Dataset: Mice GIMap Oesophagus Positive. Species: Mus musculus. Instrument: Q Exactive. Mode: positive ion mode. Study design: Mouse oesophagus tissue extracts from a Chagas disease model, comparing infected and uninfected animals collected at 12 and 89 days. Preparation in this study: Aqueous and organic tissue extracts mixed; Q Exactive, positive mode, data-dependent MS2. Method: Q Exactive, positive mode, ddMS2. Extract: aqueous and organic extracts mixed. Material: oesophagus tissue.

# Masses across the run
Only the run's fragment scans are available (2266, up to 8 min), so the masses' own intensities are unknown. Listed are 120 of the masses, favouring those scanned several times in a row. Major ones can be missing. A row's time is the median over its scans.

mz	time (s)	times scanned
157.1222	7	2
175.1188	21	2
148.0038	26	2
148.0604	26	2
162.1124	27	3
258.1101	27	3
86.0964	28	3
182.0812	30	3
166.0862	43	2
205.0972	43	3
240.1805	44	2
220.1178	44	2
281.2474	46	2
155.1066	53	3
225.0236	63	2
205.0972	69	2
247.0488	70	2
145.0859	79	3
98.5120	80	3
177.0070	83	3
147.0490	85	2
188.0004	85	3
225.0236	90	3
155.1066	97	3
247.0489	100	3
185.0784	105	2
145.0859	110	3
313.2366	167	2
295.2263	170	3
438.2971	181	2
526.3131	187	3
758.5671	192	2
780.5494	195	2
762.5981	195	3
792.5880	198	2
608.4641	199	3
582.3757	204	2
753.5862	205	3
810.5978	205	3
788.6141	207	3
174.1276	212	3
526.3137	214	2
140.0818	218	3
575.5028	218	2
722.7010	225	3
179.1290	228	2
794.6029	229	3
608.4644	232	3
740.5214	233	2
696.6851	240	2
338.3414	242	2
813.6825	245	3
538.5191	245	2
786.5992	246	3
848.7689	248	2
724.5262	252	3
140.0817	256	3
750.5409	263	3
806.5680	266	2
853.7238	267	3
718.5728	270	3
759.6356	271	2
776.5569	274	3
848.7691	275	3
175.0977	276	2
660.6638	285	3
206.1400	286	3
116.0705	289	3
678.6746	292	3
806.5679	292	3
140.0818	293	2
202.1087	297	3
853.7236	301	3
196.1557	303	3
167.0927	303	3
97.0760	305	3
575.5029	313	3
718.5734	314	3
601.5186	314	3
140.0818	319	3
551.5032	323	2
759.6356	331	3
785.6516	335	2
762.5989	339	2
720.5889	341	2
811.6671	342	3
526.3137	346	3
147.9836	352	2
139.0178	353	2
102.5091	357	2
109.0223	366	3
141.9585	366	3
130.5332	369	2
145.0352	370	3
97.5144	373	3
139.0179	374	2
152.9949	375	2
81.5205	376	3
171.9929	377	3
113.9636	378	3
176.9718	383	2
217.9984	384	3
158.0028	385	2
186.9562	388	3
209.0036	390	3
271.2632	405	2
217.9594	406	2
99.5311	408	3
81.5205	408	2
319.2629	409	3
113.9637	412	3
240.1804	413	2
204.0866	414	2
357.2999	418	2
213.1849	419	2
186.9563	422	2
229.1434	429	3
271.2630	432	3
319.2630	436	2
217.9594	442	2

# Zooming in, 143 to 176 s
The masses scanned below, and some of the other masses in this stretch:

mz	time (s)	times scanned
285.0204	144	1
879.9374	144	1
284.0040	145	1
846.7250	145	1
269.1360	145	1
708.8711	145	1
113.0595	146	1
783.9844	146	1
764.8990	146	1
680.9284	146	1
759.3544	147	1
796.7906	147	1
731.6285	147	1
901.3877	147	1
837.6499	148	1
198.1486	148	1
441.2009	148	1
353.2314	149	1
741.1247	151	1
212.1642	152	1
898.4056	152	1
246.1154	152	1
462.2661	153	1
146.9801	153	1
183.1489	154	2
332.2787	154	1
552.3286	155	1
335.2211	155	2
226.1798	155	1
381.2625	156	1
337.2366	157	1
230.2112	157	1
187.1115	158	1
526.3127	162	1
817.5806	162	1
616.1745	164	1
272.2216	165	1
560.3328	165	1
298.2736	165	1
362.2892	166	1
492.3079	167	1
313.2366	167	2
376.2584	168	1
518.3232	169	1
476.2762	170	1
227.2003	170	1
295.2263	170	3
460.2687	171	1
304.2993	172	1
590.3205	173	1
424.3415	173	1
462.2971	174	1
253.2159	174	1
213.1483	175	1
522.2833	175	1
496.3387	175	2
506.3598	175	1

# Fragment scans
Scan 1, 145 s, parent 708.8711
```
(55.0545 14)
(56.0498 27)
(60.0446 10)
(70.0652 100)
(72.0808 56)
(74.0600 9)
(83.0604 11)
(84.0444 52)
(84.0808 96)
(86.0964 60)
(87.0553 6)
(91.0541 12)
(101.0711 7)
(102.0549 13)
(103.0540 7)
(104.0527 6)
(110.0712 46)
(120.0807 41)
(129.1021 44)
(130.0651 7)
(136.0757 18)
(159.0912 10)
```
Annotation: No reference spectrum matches. No confident formula. Fragments with one fitting formula: 159.0912 C10H11N2+, 136.0757 C8H10NO+, 130.0651 C9H8N+, 129.1021 C6H13N2O+, 120.0807 C8H10N+, 110.0712 C5H8N3+, 103.0540 C8H7+, 102.0549 C4H8NO2+, 101.0711 C4H9N2O+, 91.0541 C7H7+, 87.0553 C3H7N2O+, 86.0964 C5H12N+, 84.0808 C5H10N+, 84.0444 C4H6NO+, 83.0604 C4H7N2+, 74.0600 C3H8NO+, 72.0808 C4H10N+, 70.0652 C4H8N+, 60.0446 C2H6NO+, 56.0498 C3H6N+, 55.0545 C4H7+.

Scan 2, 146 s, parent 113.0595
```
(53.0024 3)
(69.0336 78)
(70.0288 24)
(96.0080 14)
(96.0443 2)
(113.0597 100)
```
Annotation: The ion is C6H9O2+.
Peak formulas, by exact mass: 113.0597 precursor; 69.0336 C4H5O+ loss of C2H4O
Structure candidates for C6H10O3 [M+H-H2O]+, most likely first: (Hydroxyethyl)methacrylate, C=C(C)C(=O)OCCO, p=0.31; not listed, p=0.69

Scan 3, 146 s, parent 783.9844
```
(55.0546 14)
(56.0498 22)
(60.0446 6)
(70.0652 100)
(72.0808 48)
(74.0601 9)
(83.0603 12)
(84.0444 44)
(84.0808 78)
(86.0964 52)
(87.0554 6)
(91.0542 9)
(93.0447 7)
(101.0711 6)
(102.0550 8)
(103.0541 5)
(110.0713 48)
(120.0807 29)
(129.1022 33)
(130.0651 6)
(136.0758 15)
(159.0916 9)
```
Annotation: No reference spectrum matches. No confident formula. Fragments with one fitting formula: 159.0916 C10H11N2+, 136.0758 C8H10NO+, 130.0651 C9H8N+, 129.1022 C6H13N2O+, 120.0807 C8H10N+, 110.0713 C5H8N3+, 103.0541 C8H7+, 102.0550 C4H8NO2+, 101.0711 C4H9N2O+, 93.0447 C5H5N2+, 91.0542 C7H7+, 87.0554 C3H7N2O+, 86.0964 C5H12N+, 84.0808 C5H10N+, 84.0444 C4H6NO+, 83.0603 C4H7N2+, 74.0601 C3H8NO+, 72.0808 C4H10N+, 70.0652 C4H8N+, 60.0446 C2H6NO+, 56.0498 C3H6N+, 55.0546 C4H7+.

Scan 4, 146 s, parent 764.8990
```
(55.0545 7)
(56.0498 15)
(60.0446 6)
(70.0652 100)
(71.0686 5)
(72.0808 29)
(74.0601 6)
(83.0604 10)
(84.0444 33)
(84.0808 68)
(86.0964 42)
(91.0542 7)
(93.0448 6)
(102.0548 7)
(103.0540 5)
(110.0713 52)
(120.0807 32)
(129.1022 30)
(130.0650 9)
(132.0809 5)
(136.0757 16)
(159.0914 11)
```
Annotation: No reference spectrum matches. No confident formula. Fragments with one fitting formula: 159.0914 C10H11N2+, 136.0757 C8H10NO+, 130.0650 C9H8N+, 129.1022 C6H13N2O+, 120.0807 C8H10N+, 110.0713 C5H8N3+, 103.0540 C8H7+, 102.0548 C4H8NO2+, 93.0448 C5H5N2+, 91.0542 C7H7+, 86.0964 C5H12N+, 84.0808 C5H10N+, 84.0444 C4H6NO+, 83.0604 C4H7N2+, 74.0601 C3H8NO+, 72.0808 C4H10N+, 70.0652 C4H8N+, 60.0446 C2H6NO+, 56.0498 C3H6N+, 55.0545 C4H7+.

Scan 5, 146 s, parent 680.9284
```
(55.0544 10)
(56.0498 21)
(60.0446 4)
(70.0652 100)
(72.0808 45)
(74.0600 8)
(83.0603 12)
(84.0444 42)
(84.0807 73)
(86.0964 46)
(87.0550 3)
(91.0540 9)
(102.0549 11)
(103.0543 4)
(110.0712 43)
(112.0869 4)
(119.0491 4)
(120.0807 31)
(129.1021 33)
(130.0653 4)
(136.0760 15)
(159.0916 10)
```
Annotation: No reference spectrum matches. No confident formula. Fragments with one fitting formula: 159.0916 C10H11N2+, 136.0760 C8H10NO+, 129.1021 C6H13N2O+, 120.0807 C8H10N+, 110.0712 C5H8N3+, 102.0549 C4H8NO2+, 91.0540 C7H7+, 86.0964 C5H12N+, 84.0807 C5H10N+, 84.0444 C4H6NO+, 83.0603 C4H7N2+, 74.0600 C3H8NO+, 72.0808 C4H10N+, 70.0652 C4H8N+, 56.0498 C3H6N+, 55.0544 C4H7+.

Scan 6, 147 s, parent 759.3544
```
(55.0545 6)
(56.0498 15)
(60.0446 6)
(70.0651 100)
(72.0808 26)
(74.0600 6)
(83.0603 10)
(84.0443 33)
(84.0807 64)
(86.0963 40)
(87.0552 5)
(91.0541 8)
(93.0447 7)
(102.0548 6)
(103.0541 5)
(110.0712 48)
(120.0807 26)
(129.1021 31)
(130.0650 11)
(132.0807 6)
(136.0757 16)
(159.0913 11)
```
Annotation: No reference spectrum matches. No confident formula. Fragments with one fitting formula: 159.0913 C10H11N2+, 136.0757 C8H10NO+, 132.0807 C9H10N+, 130.0650 C9H8N+, 129.1021 C6H13N2O+, 120.0807 C8H10N+, 110.0712 C5H8N3+, 102.0548 C4H8NO2+, 93.0447 C5H5N2+, 91.0541 C7H7+, 86.0963 C5H12N+, 84.0807 C5H10N+, 84.0443 C4H6NO+, 83.0603 C4H7N2+, 74.0600 C3H8NO+, 72.0808 C4H10N+, 70.0651 C4H8N+, 60.0446 C2H6NO+, 56.0498 C3H6N+, 55.0545 C4H7+.

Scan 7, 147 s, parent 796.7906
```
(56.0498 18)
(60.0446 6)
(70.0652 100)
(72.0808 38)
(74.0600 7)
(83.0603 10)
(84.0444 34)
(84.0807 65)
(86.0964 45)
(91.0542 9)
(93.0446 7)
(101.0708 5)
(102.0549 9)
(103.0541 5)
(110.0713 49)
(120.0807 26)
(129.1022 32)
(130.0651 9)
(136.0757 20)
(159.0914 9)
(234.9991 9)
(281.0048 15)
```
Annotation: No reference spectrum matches. No confident formula. Fragments with one fitting formula: 159.0914 C10H11N2+, 136.0757 C8H10NO+, 130.0651 C9H8N+, 129.1022 C6H13N2O+, 120.0807 C8H10N+, 110.0713 C5H8N3+, 103.0541 C8H7+, 102.0549 C4H8NO2+, 101.0708 C4H9N2O+, 93.0446 C5H5N2+, 91.0542 C7H7+, 86.0964 C5H12N+, 84.0807 C5H10N+, 84.0444 C4H6NO+, 83.0603 C4H7N2+, 74.0600 C3H8NO+, 72.0808 C4H10N+, 70.0652 C4H8N+, 60.0446 C2H6NO+, 56.0498 C3H6N+.

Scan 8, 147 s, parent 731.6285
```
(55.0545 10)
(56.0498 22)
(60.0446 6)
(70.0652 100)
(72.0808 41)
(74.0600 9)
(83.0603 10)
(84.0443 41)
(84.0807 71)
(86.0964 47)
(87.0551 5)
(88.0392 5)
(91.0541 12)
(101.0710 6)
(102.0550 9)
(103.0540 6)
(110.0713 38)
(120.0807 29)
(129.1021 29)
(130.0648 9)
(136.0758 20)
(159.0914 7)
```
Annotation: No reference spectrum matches. Candidate ion formulas, none certain: C45H83N2O5+, score 0.50. Fragments with one fitting formula: 159.0914 C10H11N2+, 136.0758 C8H10NO+, 130.0648 C9H8N+, 129.1021 C6H13N2O+, 120.0807 C8H10N+, 110.0713 C5H8N3+, 103.0540 C8H7+, 102.0550 C4H8NO2+, 101.0710 C4H9N2O+, 91.0541 C7H7+, 86.0964 C5H12N+, 84.0807 C5H10N+, 84.0443 C4H6NO+, 83.0603 C4H7N2+, 74.0600 C3H8NO+, 72.0808 C4H10N+, 70.0652 C4H8N+, 60.0446 C2H6NO+, 56.0498 C3H6N+, 55.0545 C4H7+.

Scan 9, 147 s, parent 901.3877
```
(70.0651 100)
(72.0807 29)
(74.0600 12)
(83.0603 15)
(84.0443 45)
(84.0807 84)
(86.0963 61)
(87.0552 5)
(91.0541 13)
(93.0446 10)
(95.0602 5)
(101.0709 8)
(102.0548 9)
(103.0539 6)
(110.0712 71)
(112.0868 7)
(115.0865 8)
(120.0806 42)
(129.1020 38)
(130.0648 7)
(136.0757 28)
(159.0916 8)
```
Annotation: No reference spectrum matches. No confident formula. Fragments with one fitting formula: 159.0916 C10H11N2+, 136.0757 C8H10NO+, 130.0648 C9H8N+, 129.1020 C6H13N2O+, 120.0806 C8H10N+, 115.0865 C5H11N2O+, 112.0868 C5H10N3+, 110.0712 C5H8N3+, 103.0539 C8H7+, 102.0548 C4H8NO2+, 101.0709 C4H9N2O+, 95.0602 C5H7N2+, 93.0446 C5H5N2+, 91.0541 C7H7+, 87.0552 C3H7N2O+, 86.0963 C5H12N+, 84.0807 C5H10N+, 84.0443 C4H6NO+, 83.0603 C4H7N2+, 74.0600 C3H8NO+, 72.0807 C4H10N+, 70.0651 C4H8N+.

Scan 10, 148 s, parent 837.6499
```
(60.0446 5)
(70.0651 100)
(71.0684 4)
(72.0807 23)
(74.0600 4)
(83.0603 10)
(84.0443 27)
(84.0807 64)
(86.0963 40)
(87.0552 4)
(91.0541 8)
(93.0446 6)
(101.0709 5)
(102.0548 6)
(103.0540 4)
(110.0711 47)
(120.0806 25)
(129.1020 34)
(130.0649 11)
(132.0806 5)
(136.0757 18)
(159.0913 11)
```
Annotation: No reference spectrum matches. No confident formula. Fragments with one fitting formula: 159.0913 C10H11N2+, 136.0757 C8H10NO+, 132.0806 C9H10N+, 130.0649 C9H8N+, 129.1020 C6H13N2O+, 120.0806 C8H10N+, 110.0711 C5H8N3+, 102.0548 C4H8NO2+, 93.0446 C5H5N2+, 91.0541 C7H7+, 86.0963 C5H12N+, 84.0807 C5H10N+, 84.0443 C4H6NO+, 83.0603 C4H7N2+, 72.0807 C4H10N+, 70.0651 C4H8N+, 60.0446 C2H6NO+.

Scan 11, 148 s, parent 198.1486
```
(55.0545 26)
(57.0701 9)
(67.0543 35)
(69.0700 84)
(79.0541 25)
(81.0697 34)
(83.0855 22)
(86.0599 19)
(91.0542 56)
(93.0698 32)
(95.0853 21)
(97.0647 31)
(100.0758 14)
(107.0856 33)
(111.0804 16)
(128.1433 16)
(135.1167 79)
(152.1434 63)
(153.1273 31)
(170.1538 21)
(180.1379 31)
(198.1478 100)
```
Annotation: The ion is C11H20NO2+.
Peak formulas, by exact mass: 198.1478 precursor; 180.1379 C11H18NO+ loss of H2O; 170.1538 C10H20NO+ loss of CO; 153.1273 C10H17O+ loss of CH3NO; 152.1434 C10H18N+ loss of CH2O2; 135.1167 C10H15+ loss of CH5NO2; 128.1433 C8H18N+ loss of C3H2O2; 111.0804 C7H11O+ loss of C4H9NO; 107.0856 C8H11+ loss of C3H9NO2; 100.0758 C5H10NO+ loss of C6H10O; 97.0647 C6H9O+ loss of C5H11NO; 95.0853 C7H11+ loss of C4H9NO2; 93.0698 C7H9+ loss of C4H11NO2; 91.0542 C7H7+; 86.0599 C4H8NO+ loss of C7H12O; 83.0855 C6H11+ loss of C5H9NO2; 81.0697 C6H9+ loss of C5H11NO2; 79.0541 C6H7+ loss of C5H13NO2; 69.0700 C5H9+ loss of C6H11NO2; 67.0543 C5H7+ loss of C6H13NO2; 57.0701 C4H9+ loss of C7H11NO2; 55.0545 C4H7+ loss of C7H13NO2

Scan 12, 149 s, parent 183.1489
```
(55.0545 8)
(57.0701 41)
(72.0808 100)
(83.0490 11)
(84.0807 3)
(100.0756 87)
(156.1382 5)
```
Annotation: The ion is C10H19N2O+.
Peak formulas, by exact mass: 156.1382 C9H18NO+ loss of HCN; 100.0756 C5H10NO+ loss of C5H9N; 83.0490 C5H7O+ loss of C5H12N2; 72.0808 C4H10N+ loss of C6H9NO; 57.0701 C4H9+ loss of C6H10N2O; 55.0545 C4H7+ loss of C6H12N2O

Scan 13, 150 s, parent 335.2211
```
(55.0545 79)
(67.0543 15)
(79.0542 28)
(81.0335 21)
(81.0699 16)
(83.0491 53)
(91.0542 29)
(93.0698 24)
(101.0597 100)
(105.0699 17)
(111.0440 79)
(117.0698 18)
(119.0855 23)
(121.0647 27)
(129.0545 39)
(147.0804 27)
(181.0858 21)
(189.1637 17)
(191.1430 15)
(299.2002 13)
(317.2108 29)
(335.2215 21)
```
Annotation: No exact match. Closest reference: a known compound, CCC=CCC(O)C=CC1C(O)CC2OC(=CCCCC(=O)O)CC21 ([M+H]+ 351.2166), shifted by -15.9949 (-O). So [M+H]+ of C20H30O4. Suggests one oxygen fewer (a deoxy form). The link is tentative.
Peak formulas, by exact mass: 335.2215 precursor; 317.2108 C20H29O3+ loss of H2O; 299.2002 C20H27O2+ loss of 2 H2O; 181.0858 C10H13O3+ loss of C10H18O; 147.0804 C10H11O+ loss of C10H20O3; 129.0545 C6H9O3+; 121.0647 C8H9O+; 119.0855 C9H11+; 117.0698 C9H9+; 111.0440 C6H7O2+; 105.0699 C8H9+; 101.0597 C5H9O2+; 93.0698 C7H9+; 91.0542 C7H7+; 83.0491 C5H7O+; 81.0699 C6H9+; 79.0542 C6H7+; 67.0543 C5H7+; 55.0545 C4H7+

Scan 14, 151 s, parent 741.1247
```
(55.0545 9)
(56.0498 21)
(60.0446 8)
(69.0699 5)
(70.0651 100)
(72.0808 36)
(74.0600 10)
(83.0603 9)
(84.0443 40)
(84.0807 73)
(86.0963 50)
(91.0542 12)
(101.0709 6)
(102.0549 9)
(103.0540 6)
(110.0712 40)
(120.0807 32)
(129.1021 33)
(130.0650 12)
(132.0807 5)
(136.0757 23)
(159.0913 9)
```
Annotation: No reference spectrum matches. No confident formula. Fragments with one fitting formula: 159.0913 C10H11N2+, 136.0757 C8H10NO+, 132.0807 C9H10N+, 130.0650 C9H8N+, 129.1021 C6H13N2O+, 120.0807 C8H10N+, 110.0712 C5H8N3+, 103.0540 C8H7+, 102.0549 C4H8NO2+, 101.0709 C4H9N2O+, 91.0542 C7H7+, 86.0963 C5H12N+, 84.0807 C5H10N+, 84.0443 C4H6NO+, 83.0603 C4H7N2+, 74.0600 C3H8NO+, 72.0808 C4H10N+, 70.0651 C4H8N+, 60.0446 C2H6NO+, 56.0498 C3H6N+, 55.0545 C4H7+.

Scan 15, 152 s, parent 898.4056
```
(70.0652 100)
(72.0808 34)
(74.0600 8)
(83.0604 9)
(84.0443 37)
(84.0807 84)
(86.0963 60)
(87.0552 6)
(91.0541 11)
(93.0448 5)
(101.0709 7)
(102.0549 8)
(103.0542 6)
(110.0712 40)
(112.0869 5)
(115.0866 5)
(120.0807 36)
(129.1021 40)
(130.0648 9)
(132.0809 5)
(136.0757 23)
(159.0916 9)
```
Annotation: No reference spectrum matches. No confident formula. Fragments with one fitting formula: 159.0916 C10H11N2+, 136.0757 C8H10NO+, 132.0809 C9H10N+, 130.0648 C9H8N+, 129.1021 C6H13N2O+, 120.0807 C8H10N+, 112.0869 C5H10N3+, 110.0712 C5H8N3+, 103.0542 C8H7+, 102.0549 C4H8NO2+, 101.0709 C4H9N2O+, 91.0541 C7H7+, 87.0552 C3H7N2O+, 86.0963 C5H12N+, 84.0807 C5H10N+, 84.0443 C4H6NO+, 83.0604 C4H7N2+, 74.0600 C3H8NO+, 72.0808 C4H10N+, 70.0652 C4H8N+.

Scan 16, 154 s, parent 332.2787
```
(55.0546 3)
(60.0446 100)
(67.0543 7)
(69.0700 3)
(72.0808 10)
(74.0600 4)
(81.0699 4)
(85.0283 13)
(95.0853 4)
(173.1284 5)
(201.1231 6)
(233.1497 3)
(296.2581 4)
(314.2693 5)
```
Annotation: Likely formula C18H37NO4 ([M+H]+, ion C18H38NO4+).
Peak formulas, by exact mass: 314.2693 C18H36NO3+ loss of H2O; 296.2581 C18H34NO2+ loss of 2 H2O; 85.0283 C4H5O2+; 74.0600 C3H8NO+; 72.0808 C4H10N+; 67.0543 C5H7+; 60.0446 C2H6NO+

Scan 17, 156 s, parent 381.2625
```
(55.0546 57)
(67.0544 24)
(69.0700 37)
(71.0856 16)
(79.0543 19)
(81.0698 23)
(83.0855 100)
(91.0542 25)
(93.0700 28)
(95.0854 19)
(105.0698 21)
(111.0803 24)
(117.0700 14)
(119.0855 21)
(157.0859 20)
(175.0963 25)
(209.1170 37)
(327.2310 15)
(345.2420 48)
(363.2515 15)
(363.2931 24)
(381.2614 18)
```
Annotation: The ion is C22H37O5+.
Peak formulas, by exact mass: 381.2614 precursor; 363.2515 C22H35O4+ loss of H2O; 345.2420 C22H33O3+ loss of 2 H2O; 327.2310 C22H31O2+ loss of 3 H2O; 209.1170 C12H17O3+ loss of C10H20O2; 175.0963 C8H15O4+; 157.0859 C8H13O3+; 119.0855 C9H11+; 117.0700 C9H9+; 111.0803 C7H11O+; 105.0698 C8H9+; 95.0854 C7H11+; 93.0700 C7H9+; 91.0542 C7H7+; 83.0855 C6H11+; 81.0698 C6H9+; 79.0543 C6H7+; 71.0856 C5H11+; 69.0700 C5H9+; 67.0544 C5H7+; 55.0546 C4H7+

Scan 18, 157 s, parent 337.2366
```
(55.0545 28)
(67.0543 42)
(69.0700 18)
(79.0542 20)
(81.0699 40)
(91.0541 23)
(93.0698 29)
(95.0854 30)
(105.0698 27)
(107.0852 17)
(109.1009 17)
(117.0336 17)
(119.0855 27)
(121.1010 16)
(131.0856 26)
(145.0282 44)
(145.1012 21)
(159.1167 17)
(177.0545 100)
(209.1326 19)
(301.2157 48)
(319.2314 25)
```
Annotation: The ion is C20H33O4+.
Peak formulas, by exact mass: 301.2157 C20H29O2+ loss of 2 H2O; 177.0545 C10H9O3+; 159.1167 C12H15+ loss of C8H18O4; 145.1012 C11H13+ loss of C9H20O4; 145.0282 C9H5O2+; 131.0856 C10H11+; 121.1010 C9H13+; 119.0855 C9H11+; 117.0336 C8H5O+; 109.1009 C8H13+; 107.0852 C8H11+; 105.0698 C8H9+; 95.0854 C7H11+; 93.0698 C7H9+; 91.0541 C7H7+; 81.0699 C6H9+; 79.0542 C6H7+; 69.0700 C5H9+; 67.0543 C5H7+; 55.0545 C4H7+

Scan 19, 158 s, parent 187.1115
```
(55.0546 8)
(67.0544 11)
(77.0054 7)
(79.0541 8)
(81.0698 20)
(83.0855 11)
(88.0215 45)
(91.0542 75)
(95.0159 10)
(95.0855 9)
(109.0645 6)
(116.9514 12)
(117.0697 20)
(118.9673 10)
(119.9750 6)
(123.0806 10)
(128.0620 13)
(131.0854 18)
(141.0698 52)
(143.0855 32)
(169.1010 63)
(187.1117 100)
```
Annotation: The ion is C13H15O+.
Peak formulas, by exact mass: 187.1117 precursor; 169.1010 C13H13+ loss of H2O; 143.0855 C11H11+ loss of C2H4O; 141.0698 C11H9+ loss of C2H6O; 131.0854 C10H11+ loss of C3H4O; 128.0620 C10H8+•; 123.0806 C8H11O+ loss of C5H4; 117.0697 C9H9+ loss of C4H6O; 109.0645 C7H9O+ loss of C6H6; 95.0855 C7H11+ loss of C6H4O; 91.0542 C7H7+ loss of C6H8O; 83.0855 C6H11+ loss of C7H4O; 81.0698 C6H9+ loss of C7H6O; 79.0541 C6H7+ loss of C7H8O; 67.0544 C5H7+ loss of C8H8O; 55.0546 C4H7+ loss of C9H8O

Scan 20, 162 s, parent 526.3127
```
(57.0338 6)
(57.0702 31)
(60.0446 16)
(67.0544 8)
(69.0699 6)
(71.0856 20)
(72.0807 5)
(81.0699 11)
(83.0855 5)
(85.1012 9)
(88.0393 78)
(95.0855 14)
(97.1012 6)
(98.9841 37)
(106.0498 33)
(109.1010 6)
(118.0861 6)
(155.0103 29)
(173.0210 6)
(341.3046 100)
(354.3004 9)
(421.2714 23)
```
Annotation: Lipid LPS 18:0 (C24H48NO9P, [M+H]+); chains and positions are not fixed.
Peak formulas, by exact mass: 421.2714 C21H42O6P+ loss of C3H7NO3; 354.3004 C21H40NO3+ loss of C3H9O6P; 341.3046 C21H41O3+ loss of C3H8NO6P; 173.0210 C3H10O6P+; 155.0103 C3H8O5P+; 118.0861 C5H12NO2+; 109.1010 C8H13+; 106.0498 C3H8NO3+; 98.9841 H4O4P+; 97.1012 C7H13+; 95.0855 C7H11+; 88.0393 C3H6NO2+; 85.1012 C6H13+; 83.0855 C6H11+; 81.0699 C6H9+; 72.0807 C4H10N+; 71.0856 C5H11+; 69.0699 C5H9+; 67.0544 C5H7+; 60.0446 C2H6NO+; 57.0702 C4H9+; 57.0338 C3H5O+

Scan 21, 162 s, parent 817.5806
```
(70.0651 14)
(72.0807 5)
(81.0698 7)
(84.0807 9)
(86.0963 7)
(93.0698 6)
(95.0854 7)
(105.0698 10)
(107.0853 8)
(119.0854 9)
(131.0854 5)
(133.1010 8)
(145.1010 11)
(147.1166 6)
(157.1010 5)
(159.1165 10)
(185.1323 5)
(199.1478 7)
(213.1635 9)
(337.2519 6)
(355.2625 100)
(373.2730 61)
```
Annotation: cholic acid, C24H40O5, [2M+H]+, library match (level 2). SMILES CC(CCC(=O)O)C1CCC2C3C(O)CC4CC(O)CCC4(C)C3CC(O)C12C.
Peak formulas, by exact mass: 373.2730 C24H37O3+; 355.2625 C24H35O2+; 337.2519 C24H33O+; 213.1635 C16H21+; 199.1478 C15H19+; 185.1323 C14H17+; 159.1165 C12H15+; 157.1010 C12H13+; 147.1166 C11H15+; 145.1010 C11H13+; 133.1010 C10H13+; 131.0854 C10H11+; 119.0854 C9H11+; 107.0853 C8H11+; 105.0698 C8H9+; 95.0854 C7H11+; 93.0698 C7H9+; 81.0698 C6H9+

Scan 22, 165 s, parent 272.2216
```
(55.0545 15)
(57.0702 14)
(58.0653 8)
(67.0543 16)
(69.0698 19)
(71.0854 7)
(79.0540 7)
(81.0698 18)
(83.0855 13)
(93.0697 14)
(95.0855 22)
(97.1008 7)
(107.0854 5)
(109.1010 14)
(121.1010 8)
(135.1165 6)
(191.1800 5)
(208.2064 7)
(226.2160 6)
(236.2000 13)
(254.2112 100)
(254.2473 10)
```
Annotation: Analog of 2-hydroxypentadecanal oxime (CCCCCCCCCCCCCC(O)C=NO); mass difference +13.9793, +O -H2. So [M+H]+ of C15H29NO3. The link is tentative.
Peak formulas, by exact mass: 254.2112 C15H28NO2+ loss of H2O; 236.2000 C15H26NO+ loss of 2 H2O; 121.1010 C9H13+; 109.1010 C8H13+ loss of C7H17NO3; 107.0854 C8H11+; 97.1008 C7H13+ loss of C8H17NO3; 95.0855 C7H11+ loss of C8H19NO3; 93.0697 C7H9+; 83.0855 C6H11+ loss of C9H19NO3; 81.0698 C6H9+ loss of C9H21NO3; 79.0540 C6H7+; 71.0854 C5H11+; 69.0698 C5H9+; 67.0543 C5H7+; 57.0702 C4H9+; 55.0545 C4H7+

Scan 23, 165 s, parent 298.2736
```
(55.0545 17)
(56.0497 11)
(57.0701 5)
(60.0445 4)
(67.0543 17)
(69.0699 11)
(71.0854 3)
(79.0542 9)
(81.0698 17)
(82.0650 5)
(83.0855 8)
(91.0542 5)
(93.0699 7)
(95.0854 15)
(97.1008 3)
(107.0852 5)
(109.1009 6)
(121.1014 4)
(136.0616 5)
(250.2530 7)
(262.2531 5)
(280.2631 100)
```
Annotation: A weak lead: SPB 18:2;O2, C18H35NO2, [M+H]+.
Peak formulas, by exact mass: 280.2631 C18H34NO+ loss of H2O; 262.2531 C18H32N+ loss of 2 H2O; 250.2530 C17H32N+ loss of CH4O2; 121.1014 C9H13+; 109.1009 C8H13+ loss of C10H23NO2; 107.0852 C8H11+; 95.0854 C7H11+; 93.0699 C7H9+; 91.0542 C7H7+; 83.0855 C6H11+; 82.0650 C5H8N+; 81.0698 C6H9+; 79.0542 C6H7+; 69.0699 C5H9+; 67.0543 C5H7+; 60.0445 C2H6NO+; 57.0701 C4H9+; 56.0497 C3H6N+; 55.0545 C4H7+

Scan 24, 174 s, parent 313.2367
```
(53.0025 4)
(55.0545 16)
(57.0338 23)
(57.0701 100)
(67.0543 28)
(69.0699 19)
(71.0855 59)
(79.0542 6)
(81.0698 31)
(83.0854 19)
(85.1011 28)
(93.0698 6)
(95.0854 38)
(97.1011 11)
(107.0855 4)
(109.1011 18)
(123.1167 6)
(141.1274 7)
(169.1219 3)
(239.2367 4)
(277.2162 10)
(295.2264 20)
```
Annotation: The ion is C18H33O4+.
Peak formulas, by exact mass: 295.2264 C18H31O3+ loss of H2O; 277.2162 C18H29O2+ loss of 2 H2O; 141.1274 C9H17O+ loss of C9H16O3; 123.1167 C9H15+ loss of C9H18O4; 109.1011 C8H13+; 97.1011 C7H13+; 95.0854 C7H11+; 93.0698 C7H9+; 85.1011 C6H13+; 83.0854 C6H11+; 81.0698 C6H9+; 79.0542 C6H7+; 71.0855 C5H11+; 69.0699 C5H9+; 67.0543 C5H7+; 57.0701 C4H9+; 57.0338 C3H5O+; 55.0545 C4H7+; 53.0025 C3HO+

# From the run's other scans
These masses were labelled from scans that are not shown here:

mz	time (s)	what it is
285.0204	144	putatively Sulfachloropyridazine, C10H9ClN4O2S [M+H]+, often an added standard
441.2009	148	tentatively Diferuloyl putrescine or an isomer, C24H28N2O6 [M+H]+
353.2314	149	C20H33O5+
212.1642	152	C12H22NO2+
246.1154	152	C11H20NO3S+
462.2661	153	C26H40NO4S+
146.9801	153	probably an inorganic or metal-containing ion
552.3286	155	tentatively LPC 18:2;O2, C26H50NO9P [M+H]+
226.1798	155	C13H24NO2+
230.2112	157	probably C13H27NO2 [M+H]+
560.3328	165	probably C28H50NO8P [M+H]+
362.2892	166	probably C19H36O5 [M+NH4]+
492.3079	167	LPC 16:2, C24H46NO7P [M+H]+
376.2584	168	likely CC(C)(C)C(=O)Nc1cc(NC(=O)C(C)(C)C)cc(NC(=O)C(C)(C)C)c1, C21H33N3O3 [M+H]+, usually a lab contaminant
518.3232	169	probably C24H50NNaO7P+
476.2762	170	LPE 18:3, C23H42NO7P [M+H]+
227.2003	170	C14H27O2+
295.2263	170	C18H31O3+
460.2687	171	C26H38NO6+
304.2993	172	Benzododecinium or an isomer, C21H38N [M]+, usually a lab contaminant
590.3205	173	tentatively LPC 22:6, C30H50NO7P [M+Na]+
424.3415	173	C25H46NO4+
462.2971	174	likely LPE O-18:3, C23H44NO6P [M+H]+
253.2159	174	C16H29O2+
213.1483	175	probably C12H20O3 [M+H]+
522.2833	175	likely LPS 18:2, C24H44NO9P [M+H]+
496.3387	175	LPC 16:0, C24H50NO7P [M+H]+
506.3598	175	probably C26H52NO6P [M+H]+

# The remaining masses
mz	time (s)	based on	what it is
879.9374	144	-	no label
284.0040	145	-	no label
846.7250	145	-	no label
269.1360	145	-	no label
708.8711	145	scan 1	no label
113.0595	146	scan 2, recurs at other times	C6H9O2+ (perhaps background, or a peak's tail)
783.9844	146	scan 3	no label
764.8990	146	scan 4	no label
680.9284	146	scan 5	no label
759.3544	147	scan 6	no label
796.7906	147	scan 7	no label
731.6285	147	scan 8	no label
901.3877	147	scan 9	no label
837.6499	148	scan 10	no label
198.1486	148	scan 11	C11H20NO2+
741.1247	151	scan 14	no label
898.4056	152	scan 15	no label
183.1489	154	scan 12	C10H19N2O+
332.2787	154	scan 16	probably C18H37NO4 [M+H]+
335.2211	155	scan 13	probably C20H30O4 [M+H]+
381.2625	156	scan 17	C22H37O5+
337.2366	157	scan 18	C20H33O4+
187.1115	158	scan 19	C13H15O+
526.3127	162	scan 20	LPS 18:0, C24H48NO9P [M+H]+
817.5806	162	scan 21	putatively cholic acid, C24H40O5 [2M+H]+
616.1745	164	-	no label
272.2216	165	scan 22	probably C15H29NO3 [M+H]+
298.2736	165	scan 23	tentatively SPB 18:2;O2, C18H35NO2 [M+H]+
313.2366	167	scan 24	C18H33O4+